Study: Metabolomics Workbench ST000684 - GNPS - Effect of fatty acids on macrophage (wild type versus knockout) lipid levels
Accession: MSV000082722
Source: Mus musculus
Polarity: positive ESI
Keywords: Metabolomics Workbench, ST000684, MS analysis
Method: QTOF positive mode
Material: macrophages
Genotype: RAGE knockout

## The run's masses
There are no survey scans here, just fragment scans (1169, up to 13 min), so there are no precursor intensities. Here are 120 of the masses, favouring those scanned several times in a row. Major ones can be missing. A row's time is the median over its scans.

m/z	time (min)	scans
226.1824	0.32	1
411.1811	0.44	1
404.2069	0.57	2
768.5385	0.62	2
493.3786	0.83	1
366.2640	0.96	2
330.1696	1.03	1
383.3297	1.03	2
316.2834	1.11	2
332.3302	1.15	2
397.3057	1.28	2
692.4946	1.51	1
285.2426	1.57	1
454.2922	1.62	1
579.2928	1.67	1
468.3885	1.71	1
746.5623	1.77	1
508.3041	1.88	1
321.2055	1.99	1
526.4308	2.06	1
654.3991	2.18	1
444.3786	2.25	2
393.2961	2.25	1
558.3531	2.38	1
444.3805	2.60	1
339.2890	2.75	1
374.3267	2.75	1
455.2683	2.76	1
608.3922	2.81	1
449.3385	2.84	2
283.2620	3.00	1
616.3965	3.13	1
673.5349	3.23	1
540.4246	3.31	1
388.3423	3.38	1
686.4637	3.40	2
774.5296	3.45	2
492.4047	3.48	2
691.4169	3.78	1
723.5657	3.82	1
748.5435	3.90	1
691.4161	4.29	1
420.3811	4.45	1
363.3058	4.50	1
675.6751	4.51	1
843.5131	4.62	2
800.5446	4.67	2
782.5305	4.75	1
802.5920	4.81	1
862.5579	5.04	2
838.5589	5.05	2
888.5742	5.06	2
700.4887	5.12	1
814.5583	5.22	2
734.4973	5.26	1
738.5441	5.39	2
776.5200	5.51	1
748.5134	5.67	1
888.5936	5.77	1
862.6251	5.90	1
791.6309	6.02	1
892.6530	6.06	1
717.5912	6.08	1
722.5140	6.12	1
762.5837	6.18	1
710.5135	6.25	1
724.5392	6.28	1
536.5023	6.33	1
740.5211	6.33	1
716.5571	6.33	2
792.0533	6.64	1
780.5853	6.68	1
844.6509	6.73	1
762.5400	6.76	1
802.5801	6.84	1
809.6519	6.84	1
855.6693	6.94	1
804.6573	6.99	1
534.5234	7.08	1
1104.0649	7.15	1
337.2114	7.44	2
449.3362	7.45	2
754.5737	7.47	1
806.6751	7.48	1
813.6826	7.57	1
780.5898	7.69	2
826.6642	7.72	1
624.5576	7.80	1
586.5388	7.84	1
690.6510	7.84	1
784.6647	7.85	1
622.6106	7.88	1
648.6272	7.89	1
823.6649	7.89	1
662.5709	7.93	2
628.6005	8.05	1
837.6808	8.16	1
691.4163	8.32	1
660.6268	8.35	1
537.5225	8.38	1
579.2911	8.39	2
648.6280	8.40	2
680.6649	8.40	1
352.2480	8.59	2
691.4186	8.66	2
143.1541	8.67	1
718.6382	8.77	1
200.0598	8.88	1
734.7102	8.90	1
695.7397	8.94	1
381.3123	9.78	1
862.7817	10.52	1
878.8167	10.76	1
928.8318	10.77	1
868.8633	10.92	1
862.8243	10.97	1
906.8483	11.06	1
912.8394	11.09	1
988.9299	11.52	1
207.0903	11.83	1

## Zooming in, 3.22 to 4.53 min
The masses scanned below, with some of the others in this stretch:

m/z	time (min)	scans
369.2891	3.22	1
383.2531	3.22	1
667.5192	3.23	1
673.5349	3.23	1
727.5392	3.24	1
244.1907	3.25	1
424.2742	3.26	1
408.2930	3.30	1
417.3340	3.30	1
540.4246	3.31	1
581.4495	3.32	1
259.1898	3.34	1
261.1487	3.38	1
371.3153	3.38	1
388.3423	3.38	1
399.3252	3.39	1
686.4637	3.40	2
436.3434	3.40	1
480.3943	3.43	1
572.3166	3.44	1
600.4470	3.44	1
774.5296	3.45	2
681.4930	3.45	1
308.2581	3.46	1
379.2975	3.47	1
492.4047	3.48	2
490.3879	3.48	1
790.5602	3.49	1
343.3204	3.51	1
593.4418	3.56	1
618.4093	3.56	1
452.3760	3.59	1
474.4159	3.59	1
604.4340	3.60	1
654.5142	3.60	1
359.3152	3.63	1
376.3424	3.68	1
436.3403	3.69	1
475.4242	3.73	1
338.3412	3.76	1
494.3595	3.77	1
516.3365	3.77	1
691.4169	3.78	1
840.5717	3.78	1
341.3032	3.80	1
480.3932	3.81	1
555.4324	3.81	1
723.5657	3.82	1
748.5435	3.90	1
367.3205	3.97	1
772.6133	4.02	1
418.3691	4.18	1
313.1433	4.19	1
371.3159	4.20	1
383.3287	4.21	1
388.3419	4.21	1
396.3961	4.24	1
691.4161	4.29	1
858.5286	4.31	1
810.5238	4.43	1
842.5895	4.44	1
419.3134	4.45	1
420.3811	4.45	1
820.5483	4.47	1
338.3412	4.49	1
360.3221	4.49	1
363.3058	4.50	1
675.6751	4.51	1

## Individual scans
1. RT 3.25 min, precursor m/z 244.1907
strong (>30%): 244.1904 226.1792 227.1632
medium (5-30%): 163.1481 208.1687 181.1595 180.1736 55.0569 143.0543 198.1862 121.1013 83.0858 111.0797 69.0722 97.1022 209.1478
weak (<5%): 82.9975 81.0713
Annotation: Ion formula C13H26NO3+; adduct and structure open. Confidence 1.00.
Structure candidates for C13H25NO3 [M+H]+, most likely first: 11% 13-amino-13-oxotridecanoic acid, NC(=O)CCCCCCCCCCCC(=O)O (in silico); 89% something else
Annotated peaks: 244.1904 C13H26NO3+ precursor; 227.1632 C13H23O3+ (loss of NH3); 226.1792 C13H24NO2+ (loss of H2O); 208.1687 C13H22NO+ (loss of 2 H2O); 198.1862 C12H24NO+ (loss of CH2O2); 181.1595 C12H21O+ (loss of CH5NO2); 180.1736 C12H22N+ (loss of CH2O2 + H2O); 163.1481 C12H19+; 121.1013 C9H13+; 111.0797 C7H11O+; 83.0858 C6H11+

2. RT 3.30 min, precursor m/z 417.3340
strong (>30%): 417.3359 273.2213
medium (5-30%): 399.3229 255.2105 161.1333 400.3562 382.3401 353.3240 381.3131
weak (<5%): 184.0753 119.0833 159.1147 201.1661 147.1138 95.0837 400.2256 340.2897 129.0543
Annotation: Likely formula C27H44O3 ([M+H]+, ion C27H45O3+). Confidence 0.74.
Structure candidates for C27H44O3 [M+H]+, most likely first: 23% Tigogenin, CC1CCC2(OC1)OC1CC3C4CCC5CC(O)CCC5(C)C4CCC3(C)C1C2C; 10% CC1CCC2(OC1)OC1CC3C4CCC5CCC(O)CC5(C)C4CCC3(C)C1C2C; 6% CC1=C(CCC(C)CO)OC2CC3C4CCC5CC(O)CCC5(C)C4CCC3(C)C12; 5% CC1CCC2(OC1)OC1CC3C4CCC5CCCCC5(C)C4CC(O)C3(C)C1C2C; 5% CC1COC2(CC3C(CC4C5CCC6CC(O)CCC6(C)C5CCC34C)O2)C(C)C1; 51% something else
Annotated peaks: 417.3359 C27H45O3+ precursor; 399.3229 C27H43O2+ (loss of H2O); 381.3131 C27H41O+ (loss of 2 H2O); 273.2213 C19H29O+; 255.2105 C19H27+; 129.0543 C6H9O3+

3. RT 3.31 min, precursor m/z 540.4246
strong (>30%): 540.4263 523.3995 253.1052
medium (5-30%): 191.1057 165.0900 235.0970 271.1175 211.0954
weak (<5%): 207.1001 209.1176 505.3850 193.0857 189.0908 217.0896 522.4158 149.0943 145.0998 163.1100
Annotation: Tentative composition C31H58NO6+. Confidence 0.69.
Annotated peaks: 540.4263 C31H58NO6+ precursor; 523.3995 C31H55O6+ (loss of NH3); 522.4158 C31H56NO5+ (loss of H2O); 505.3850 C31H53O5+ (loss of H2O + NH3); 271.1175 C13H19O6+; 253.1052 C13H17O5+; 235.0970 C13H15O4+; 211.0954 C11H15O4+; 209.1176 C12H17O3+; 207.1001 C12H15O3+; 193.0857 C11H13O3+; 191.1057 C12H15O2+; 189.0908 C12H13O2+; 165.0900 C10H13O2+

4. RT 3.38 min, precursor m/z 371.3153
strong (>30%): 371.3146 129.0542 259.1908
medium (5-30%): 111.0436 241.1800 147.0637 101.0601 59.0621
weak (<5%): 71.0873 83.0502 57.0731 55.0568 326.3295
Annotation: Ion formula C22H43O4+; adduct and structure open. Confidence 1.00.
Annotated peaks: 371.3146 C22H43O4+ precursor; 259.1908 C14H27O4+; 241.1800 C14H25O3+; 129.0542 C6H9O3+; 111.0436 C6H7O2+; 101.0601 C5H9O2+

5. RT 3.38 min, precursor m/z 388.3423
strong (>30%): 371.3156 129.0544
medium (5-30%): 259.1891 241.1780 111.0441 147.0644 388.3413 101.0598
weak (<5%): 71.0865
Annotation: Ion formula C22H46NO4+; adduct and structure open. Confidence 1.00.
Annotated peaks: 388.3413 C22H46NO4+ precursor; 371.3156 C22H43O4+ (loss of NH3); 259.1891 C14H27O4+; 147.0644 C6H11O4+; 129.0544 C6H9O3+; 111.0441 C6H7O2+; 101.0598 C5H9O2+

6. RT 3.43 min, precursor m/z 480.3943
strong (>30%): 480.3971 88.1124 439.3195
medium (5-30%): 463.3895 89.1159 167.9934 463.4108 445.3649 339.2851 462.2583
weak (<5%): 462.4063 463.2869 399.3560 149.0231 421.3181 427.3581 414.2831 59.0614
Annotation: Fragments with one fitting formula: 88.1124 C5H14N+. Formula: undetermined. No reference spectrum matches.

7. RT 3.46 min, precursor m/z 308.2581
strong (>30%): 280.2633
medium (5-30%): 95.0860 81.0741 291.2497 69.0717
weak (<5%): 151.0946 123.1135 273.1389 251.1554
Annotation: Precursor loses CO to 280.2633. Fragments with one fitting formula: 95.0860 C7H11+. Ranked ion formulas (unconfirmed): C19H34NO2+ 0.39. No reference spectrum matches.

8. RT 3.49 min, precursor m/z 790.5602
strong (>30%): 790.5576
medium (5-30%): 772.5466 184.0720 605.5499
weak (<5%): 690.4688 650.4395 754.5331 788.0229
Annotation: [M+H]+ of PS 36:1, C42H80NO10P (rule-based lipid annotation). Only the total of carbons and double bonds is known.
Annotated peaks: 790.5576 C42H81NO10P+ precursor; 772.5466 C42H79NO9P+ (loss of H2O); 754.5331 C42H77NO8P+ (loss of 2 H2O); 690.4688 C36H69NO9P+; 650.4395 C33H65NO9P+; 605.5499 C39H73O4+

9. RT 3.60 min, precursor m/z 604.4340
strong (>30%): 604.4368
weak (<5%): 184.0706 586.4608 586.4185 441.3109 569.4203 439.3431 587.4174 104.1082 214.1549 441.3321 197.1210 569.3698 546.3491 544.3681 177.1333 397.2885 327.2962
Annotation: Tentative composition C32H63NO7P+.

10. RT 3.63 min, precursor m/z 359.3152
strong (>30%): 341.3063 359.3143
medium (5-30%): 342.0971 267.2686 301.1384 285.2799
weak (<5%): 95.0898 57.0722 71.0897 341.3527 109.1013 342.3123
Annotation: Likely the lipid MG 18:0 (C21H42O4, [M+H]+). Confidence 0.74.
Annotated peaks: 359.3143 C21H43O4+ precursor; 341.3063 C21H41O3+ (loss of H2O); 285.2799 C18H37O2+ (loss of C3H6O2); 267.2686 C18H35O+ (loss of C3H8O3)

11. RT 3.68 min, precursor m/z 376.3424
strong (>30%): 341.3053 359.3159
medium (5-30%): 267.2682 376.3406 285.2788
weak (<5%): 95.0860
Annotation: Appears at about the same time as scan 10, and together they fit one molecule, C21H42O4, as [M+H]+ there and [M+NH4]+ here. So this ion is probably C21H46NO4+.
Annotated peaks: 376.3406 C21H46NO4+ precursor; 359.3159 C21H43O4+ (loss of NH3); 341.3053 C21H41O3+ (loss of H2O + NH3); 285.2788 C18H37O2+ (loss of C3H9NO2); 267.2682 C18H35O+

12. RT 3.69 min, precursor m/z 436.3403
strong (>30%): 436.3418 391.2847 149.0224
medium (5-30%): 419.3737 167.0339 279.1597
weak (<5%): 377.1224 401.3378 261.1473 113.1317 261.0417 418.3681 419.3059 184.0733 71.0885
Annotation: Likely formula C26H42O4 ([M+NH4]+, ion C26H46NO4+). Confidence 0.92.
Annotated peaks: 436.3418 C26H46NO4+ precursor; 391.2847 C24H39O4+ (loss of C2H7N); 279.1597 C16H23O4+; 167.0339 C8H7O4+; 149.0224 C8H5O3+; 113.1317 C8H17+

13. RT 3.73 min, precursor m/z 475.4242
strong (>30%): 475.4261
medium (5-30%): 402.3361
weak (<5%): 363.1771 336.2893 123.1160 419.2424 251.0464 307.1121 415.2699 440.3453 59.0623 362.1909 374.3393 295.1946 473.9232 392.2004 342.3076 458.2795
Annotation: Fragments with one fitting formula: 123.1160 C9H15+. Ranked ion formulas (unconfirmed): C30H55N2O2+ 0.21. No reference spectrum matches.

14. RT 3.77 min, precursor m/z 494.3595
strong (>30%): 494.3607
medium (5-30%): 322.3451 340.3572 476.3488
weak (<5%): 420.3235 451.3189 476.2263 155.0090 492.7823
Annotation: Lipid LPE O-20:1 (C25H52NO6P, [M+H]+); chains and positions are not fixed. Confidence 0.91.
Annotated peaks: 494.3607 C25H53NO6P+ precursor; 476.3488 C25H51NO5P+ (loss of H2O); 451.3189 C23H48O6P+ (loss of C2H5N); 420.3235 C22H47NO4P+ (loss of C3H6O2); 340.3572 C22H46NO+; 322.3451 C22H44N+

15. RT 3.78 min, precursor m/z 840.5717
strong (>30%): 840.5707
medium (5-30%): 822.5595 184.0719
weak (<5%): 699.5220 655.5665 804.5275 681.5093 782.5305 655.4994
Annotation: Tentatively the lipid PC 38:5;O2 (C46H82NO10P, [M+H]+). Confidence 0.59.
Annotated peaks: 840.5707 C46H83NO10P+ precursor; 822.5595 C46H81NO9P+ (loss of H2O); 782.5305 C43H77NO9P+ (loss of C3H6O); 699.5220 C43H71O7+; 655.5665 C43H75O4+; 184.0719 C5H15NO4P+

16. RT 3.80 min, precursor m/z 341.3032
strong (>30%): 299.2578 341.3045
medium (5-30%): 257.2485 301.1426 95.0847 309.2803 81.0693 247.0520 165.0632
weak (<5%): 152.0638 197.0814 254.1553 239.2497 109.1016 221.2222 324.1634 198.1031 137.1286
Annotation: Tentative composition C21H41O3+. This scan alone may not settle the call. Confidence 0.79.
Annotated peaks: 341.3045 C21H41O3+ precursor; 299.2578 C18H35O3+ (loss of C3H6); 257.2485 C16H33O2+ (loss of C5H8O); 95.0847 C7H11+; 81.0693 C6H9+

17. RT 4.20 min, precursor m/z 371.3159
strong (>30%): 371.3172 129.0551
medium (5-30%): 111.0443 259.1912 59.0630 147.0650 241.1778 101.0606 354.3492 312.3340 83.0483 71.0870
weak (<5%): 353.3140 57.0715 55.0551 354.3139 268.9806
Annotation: Likely formula C22H42O4 ([M+H]+, ion C22H43O4+). Confidence 0.98.
Annotated peaks: 371.3172 C22H43O4+ precursor; 259.1912 C14H27O4+; 147.0650 C6H11O4+; 129.0551 C6H9O3+; 111.0443 C6H7O2+; 83.0483 C5H7O+

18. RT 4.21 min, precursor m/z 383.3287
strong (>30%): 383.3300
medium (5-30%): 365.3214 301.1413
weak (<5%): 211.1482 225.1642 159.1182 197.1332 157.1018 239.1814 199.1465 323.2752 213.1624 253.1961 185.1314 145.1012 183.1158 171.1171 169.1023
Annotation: Ion formula C27H43O+; adduct and structure open. Confidence 1.00. Likely class: Steroids and steroid derivatives.
Structure candidates, most likely first: 14% CC(C)CCCC(C)C1CC=C2C3=C(CCC21C)C1(C)CCC(O)CC1=CC3 as [M+H]+; 4% Cholesta-5,7-diene-1,3-diol, CC(C)CCCC(C)C1CCC2C3=CC=C4CC(O)CC(O)C4(C)C3CCC21C as [M+H-H2O]+; 3% 7alpha,12alpha-dihydroxy-5beta-cholestan-3-one, CC(C)CCCC(C)C1CCC2C3C(O)CC4CC(=O)CCC4(C)C3CC(O)C12C as [M+H-2H2O]+; 79% something else
Annotated peaks: 383.3300 C27H43O+ precursor; 365.3214 C27H41+ (loss of H2O); 253.1961 C19H25+; 225.1642 C17H21+; 213.1624 C16H21+; 211.1482 C16H19+; 197.1332 C15H17+; 185.1314 C14H17+; 183.1158 C14H15+; 171.1171 C13H15+; 157.1018 C12H13+; 145.1012 C11H13+

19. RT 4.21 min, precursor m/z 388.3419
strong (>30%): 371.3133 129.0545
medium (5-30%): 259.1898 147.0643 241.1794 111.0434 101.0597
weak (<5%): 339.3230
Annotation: Elutes with scan 17, and the two masses fit one molecule, C22H42O4, as [M+H]+ there and [M+NH4]+ here. That would make the ion C22H46NO4+.
Annotated peaks: 371.3133 C22H43O4+ (loss of NH3); 259.1898 C14H27O4+; 147.0643 C6H11O4+; 129.0545 C6H9O3+; 111.0434 C6H7O2+; 101.0597 C5H9O2+

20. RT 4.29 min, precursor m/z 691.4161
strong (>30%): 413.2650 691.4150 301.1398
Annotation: Ion formula C40H60NaO8+; adduct and structure open. Confidence 0.92.
Annotated peaks: 691.4150 C40H60NaO8+ precursor; 413.2650 C24H38NaO4+; 301.1398 C16H22NaO4+

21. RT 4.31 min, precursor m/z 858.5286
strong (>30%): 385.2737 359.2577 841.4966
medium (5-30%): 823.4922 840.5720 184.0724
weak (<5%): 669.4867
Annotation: Tentative composition C48H77NO10P+.
Annotated peaks: 841.4966 C48H74O10P+ (loss of NH3); 823.4922 C48H72O9P+ (loss of H2O + NH3); 385.2737 C25H37O3+; 359.2577 C23H35O3+; 184.0724 C5H15NO4P+

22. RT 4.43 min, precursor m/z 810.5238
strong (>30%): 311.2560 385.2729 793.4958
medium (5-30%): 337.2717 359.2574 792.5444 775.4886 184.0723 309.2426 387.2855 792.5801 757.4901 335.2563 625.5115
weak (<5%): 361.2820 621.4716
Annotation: Likely formula C44H73O10P ([M+NH4]+, ion C44H77NO10P+). Confidence 0.94.
Annotated peaks: 793.4958 C44H74O10P+ (loss of NH3); 775.4886 C44H72O9P+ (loss of H2O + NH3); 359.2574 C23H35O3+; 337.2717 C21H37O3+; 335.2563 C21H35O3+; 311.2560 C19H35O3+; 309.2426 C19H33O3+; 184.0723 C5H15NO4P+

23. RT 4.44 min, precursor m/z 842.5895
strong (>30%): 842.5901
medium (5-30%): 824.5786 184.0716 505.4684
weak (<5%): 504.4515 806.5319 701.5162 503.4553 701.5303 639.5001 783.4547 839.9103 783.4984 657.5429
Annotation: Tentative composition C46H85NO10P+. Confidence 0.55.
Annotated peaks: 842.5901 C46H85NO10P+ precursor; 824.5786 C46H83NO9P+ (loss of H2O); 504.4515 C29H63NO3P+; 503.4553 C30H64O3P+

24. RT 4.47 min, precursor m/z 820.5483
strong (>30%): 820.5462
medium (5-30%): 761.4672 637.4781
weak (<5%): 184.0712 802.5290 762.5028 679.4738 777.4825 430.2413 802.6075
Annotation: Likely formula C44H80NO9P ([M+Na]+, ion C44H80NNaO9P+). Confidence 0.91.
Annotated peaks: 820.5462 C44H80NNaO9P+ precursor; 761.4672 C41H71NaO9P+ (loss of C3H9N)

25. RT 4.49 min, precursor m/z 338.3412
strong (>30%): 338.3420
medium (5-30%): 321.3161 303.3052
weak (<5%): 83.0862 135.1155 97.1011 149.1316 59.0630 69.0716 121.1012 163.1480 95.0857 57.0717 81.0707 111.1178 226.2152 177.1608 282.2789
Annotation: Ion formula C22H44NO+; adduct and structure open. Confidence 1.00.
Annotated peaks: 338.3420 C22H44NO+ precursor; 321.3161 C22H41O+ (loss of NH3); 303.3052 C22H39+ (loss of H2O + NH3); 282.2789 C18H36NO+ (loss of C4H8); 226.2152 C14H28NO+; 163.1480 C12H19+; 149.1316 C11H17+; 121.1012 C9H13+; 97.1011 C7H13+; 95.0857 C7H11+; 83.0862 C6H11+; 81.0707 C6H9+

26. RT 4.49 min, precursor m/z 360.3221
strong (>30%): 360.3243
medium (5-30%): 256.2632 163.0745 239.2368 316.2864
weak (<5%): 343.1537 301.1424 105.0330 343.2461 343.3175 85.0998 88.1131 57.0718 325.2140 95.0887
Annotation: Lipid FA 22:1 amide (C22H43NO, [M+Na]+); chains and positions are not fixed. This ion alone may not settle the call. Confidence 0.93.
Annotated peaks: 360.3243 C22H43NNaO+ precursor; 256.2632 C16H34NO+; 239.2368 C16H31O+

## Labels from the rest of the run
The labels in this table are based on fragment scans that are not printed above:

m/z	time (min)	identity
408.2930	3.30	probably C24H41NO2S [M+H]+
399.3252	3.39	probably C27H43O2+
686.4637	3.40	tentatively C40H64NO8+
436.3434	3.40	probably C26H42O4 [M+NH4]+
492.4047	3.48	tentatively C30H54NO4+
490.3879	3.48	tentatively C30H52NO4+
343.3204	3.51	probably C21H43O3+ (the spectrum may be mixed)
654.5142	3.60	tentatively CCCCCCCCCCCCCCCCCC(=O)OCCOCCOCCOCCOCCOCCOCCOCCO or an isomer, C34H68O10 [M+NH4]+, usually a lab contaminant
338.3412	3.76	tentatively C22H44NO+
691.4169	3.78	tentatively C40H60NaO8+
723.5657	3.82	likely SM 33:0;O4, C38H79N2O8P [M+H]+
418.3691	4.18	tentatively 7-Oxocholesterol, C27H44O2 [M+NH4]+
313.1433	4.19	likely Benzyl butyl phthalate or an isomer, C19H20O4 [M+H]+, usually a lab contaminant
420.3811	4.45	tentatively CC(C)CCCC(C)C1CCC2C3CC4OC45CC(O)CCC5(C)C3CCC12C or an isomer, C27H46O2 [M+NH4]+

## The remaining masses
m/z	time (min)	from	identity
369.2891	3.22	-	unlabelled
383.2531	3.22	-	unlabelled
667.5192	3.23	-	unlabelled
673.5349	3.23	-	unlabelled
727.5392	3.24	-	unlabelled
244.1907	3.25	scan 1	C13H26NO3+
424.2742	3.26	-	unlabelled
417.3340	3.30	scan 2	probably C27H44O3 [M+H]+
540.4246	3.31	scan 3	tentatively C31H58NO6+
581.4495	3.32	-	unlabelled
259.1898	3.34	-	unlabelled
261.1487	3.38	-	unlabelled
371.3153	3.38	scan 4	C22H43O4+
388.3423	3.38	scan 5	C22H46NO4+
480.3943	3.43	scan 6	unlabelled
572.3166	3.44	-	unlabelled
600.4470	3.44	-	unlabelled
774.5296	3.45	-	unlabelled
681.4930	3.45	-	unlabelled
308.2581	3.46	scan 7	unlabelled
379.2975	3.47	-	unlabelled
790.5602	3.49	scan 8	PS 36:1, C42H80NO10P [M+H]+
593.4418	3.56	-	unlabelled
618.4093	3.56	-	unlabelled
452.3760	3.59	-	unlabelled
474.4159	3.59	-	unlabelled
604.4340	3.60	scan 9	tentatively C32H63NO7P+
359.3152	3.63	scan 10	likely MG 18:0, C21H42O4 [M+H]+
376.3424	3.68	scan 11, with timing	probably [M+NH4]+ of the molecule that gives 359.3152 (likely MG 18:0)
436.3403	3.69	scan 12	probably C26H42O4 [M+NH4]+
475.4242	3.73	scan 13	unlabelled
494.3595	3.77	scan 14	LPE O-20:1, C25H52NO6P [M+H]+
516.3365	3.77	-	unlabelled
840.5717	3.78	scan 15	tentatively PC 38:5;O2, C46H82NO10P [M+H]+
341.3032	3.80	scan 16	tentatively C21H41O3+
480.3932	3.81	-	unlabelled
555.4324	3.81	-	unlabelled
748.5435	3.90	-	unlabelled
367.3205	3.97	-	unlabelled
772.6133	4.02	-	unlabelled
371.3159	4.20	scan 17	probably C22H42O4 [M+H]+
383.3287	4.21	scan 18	C27H43O+
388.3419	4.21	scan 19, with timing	probably [M+NH4]+ of the molecule that gives 371.3159 (C22H42O4)
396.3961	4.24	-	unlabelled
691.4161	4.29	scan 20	C40H60NaO8+
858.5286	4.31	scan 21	tentatively C48H77NO10P+
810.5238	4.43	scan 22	probably C44H73O10P [M+NH4]+
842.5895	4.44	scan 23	tentatively C46H85NO10P+
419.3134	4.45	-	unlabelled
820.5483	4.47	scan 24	probably C44H80NO9P [M+Na]+
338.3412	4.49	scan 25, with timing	probably [M+H]+ of the molecule that gives 360.3221 (likely FA 22:1 amide), usually a lab contaminant
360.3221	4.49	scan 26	likely FA 22:1 amide, C22H43NO [M+Na]+, usually a lab contaminant
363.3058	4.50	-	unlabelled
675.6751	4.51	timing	probably [2M+H]+ of the molecule that gives 360.3221 (likely FA 22:1 amide), usually a lab contaminant

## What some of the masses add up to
- At 3.63 min, 2 masses probably come from one molecule, likely MG 18:0 (C21H42O4): 359.3152 [M+H]+ and 376.3424 [M+NH4]+.
- At 4.20 min, 2 masses probably come from one molecule, C22H42O4: 371.3159 [M+H]+ and 388.3419 [M+NH4]+.
- At 4.49 min, 3 masses probably come from one molecule, likely FA 22:1 amide (C22H43NO), usually a lab contaminant: 360.3221 [M+Na]+, 338.3412 [M+H]+ and 675.6751 [2M+H]+.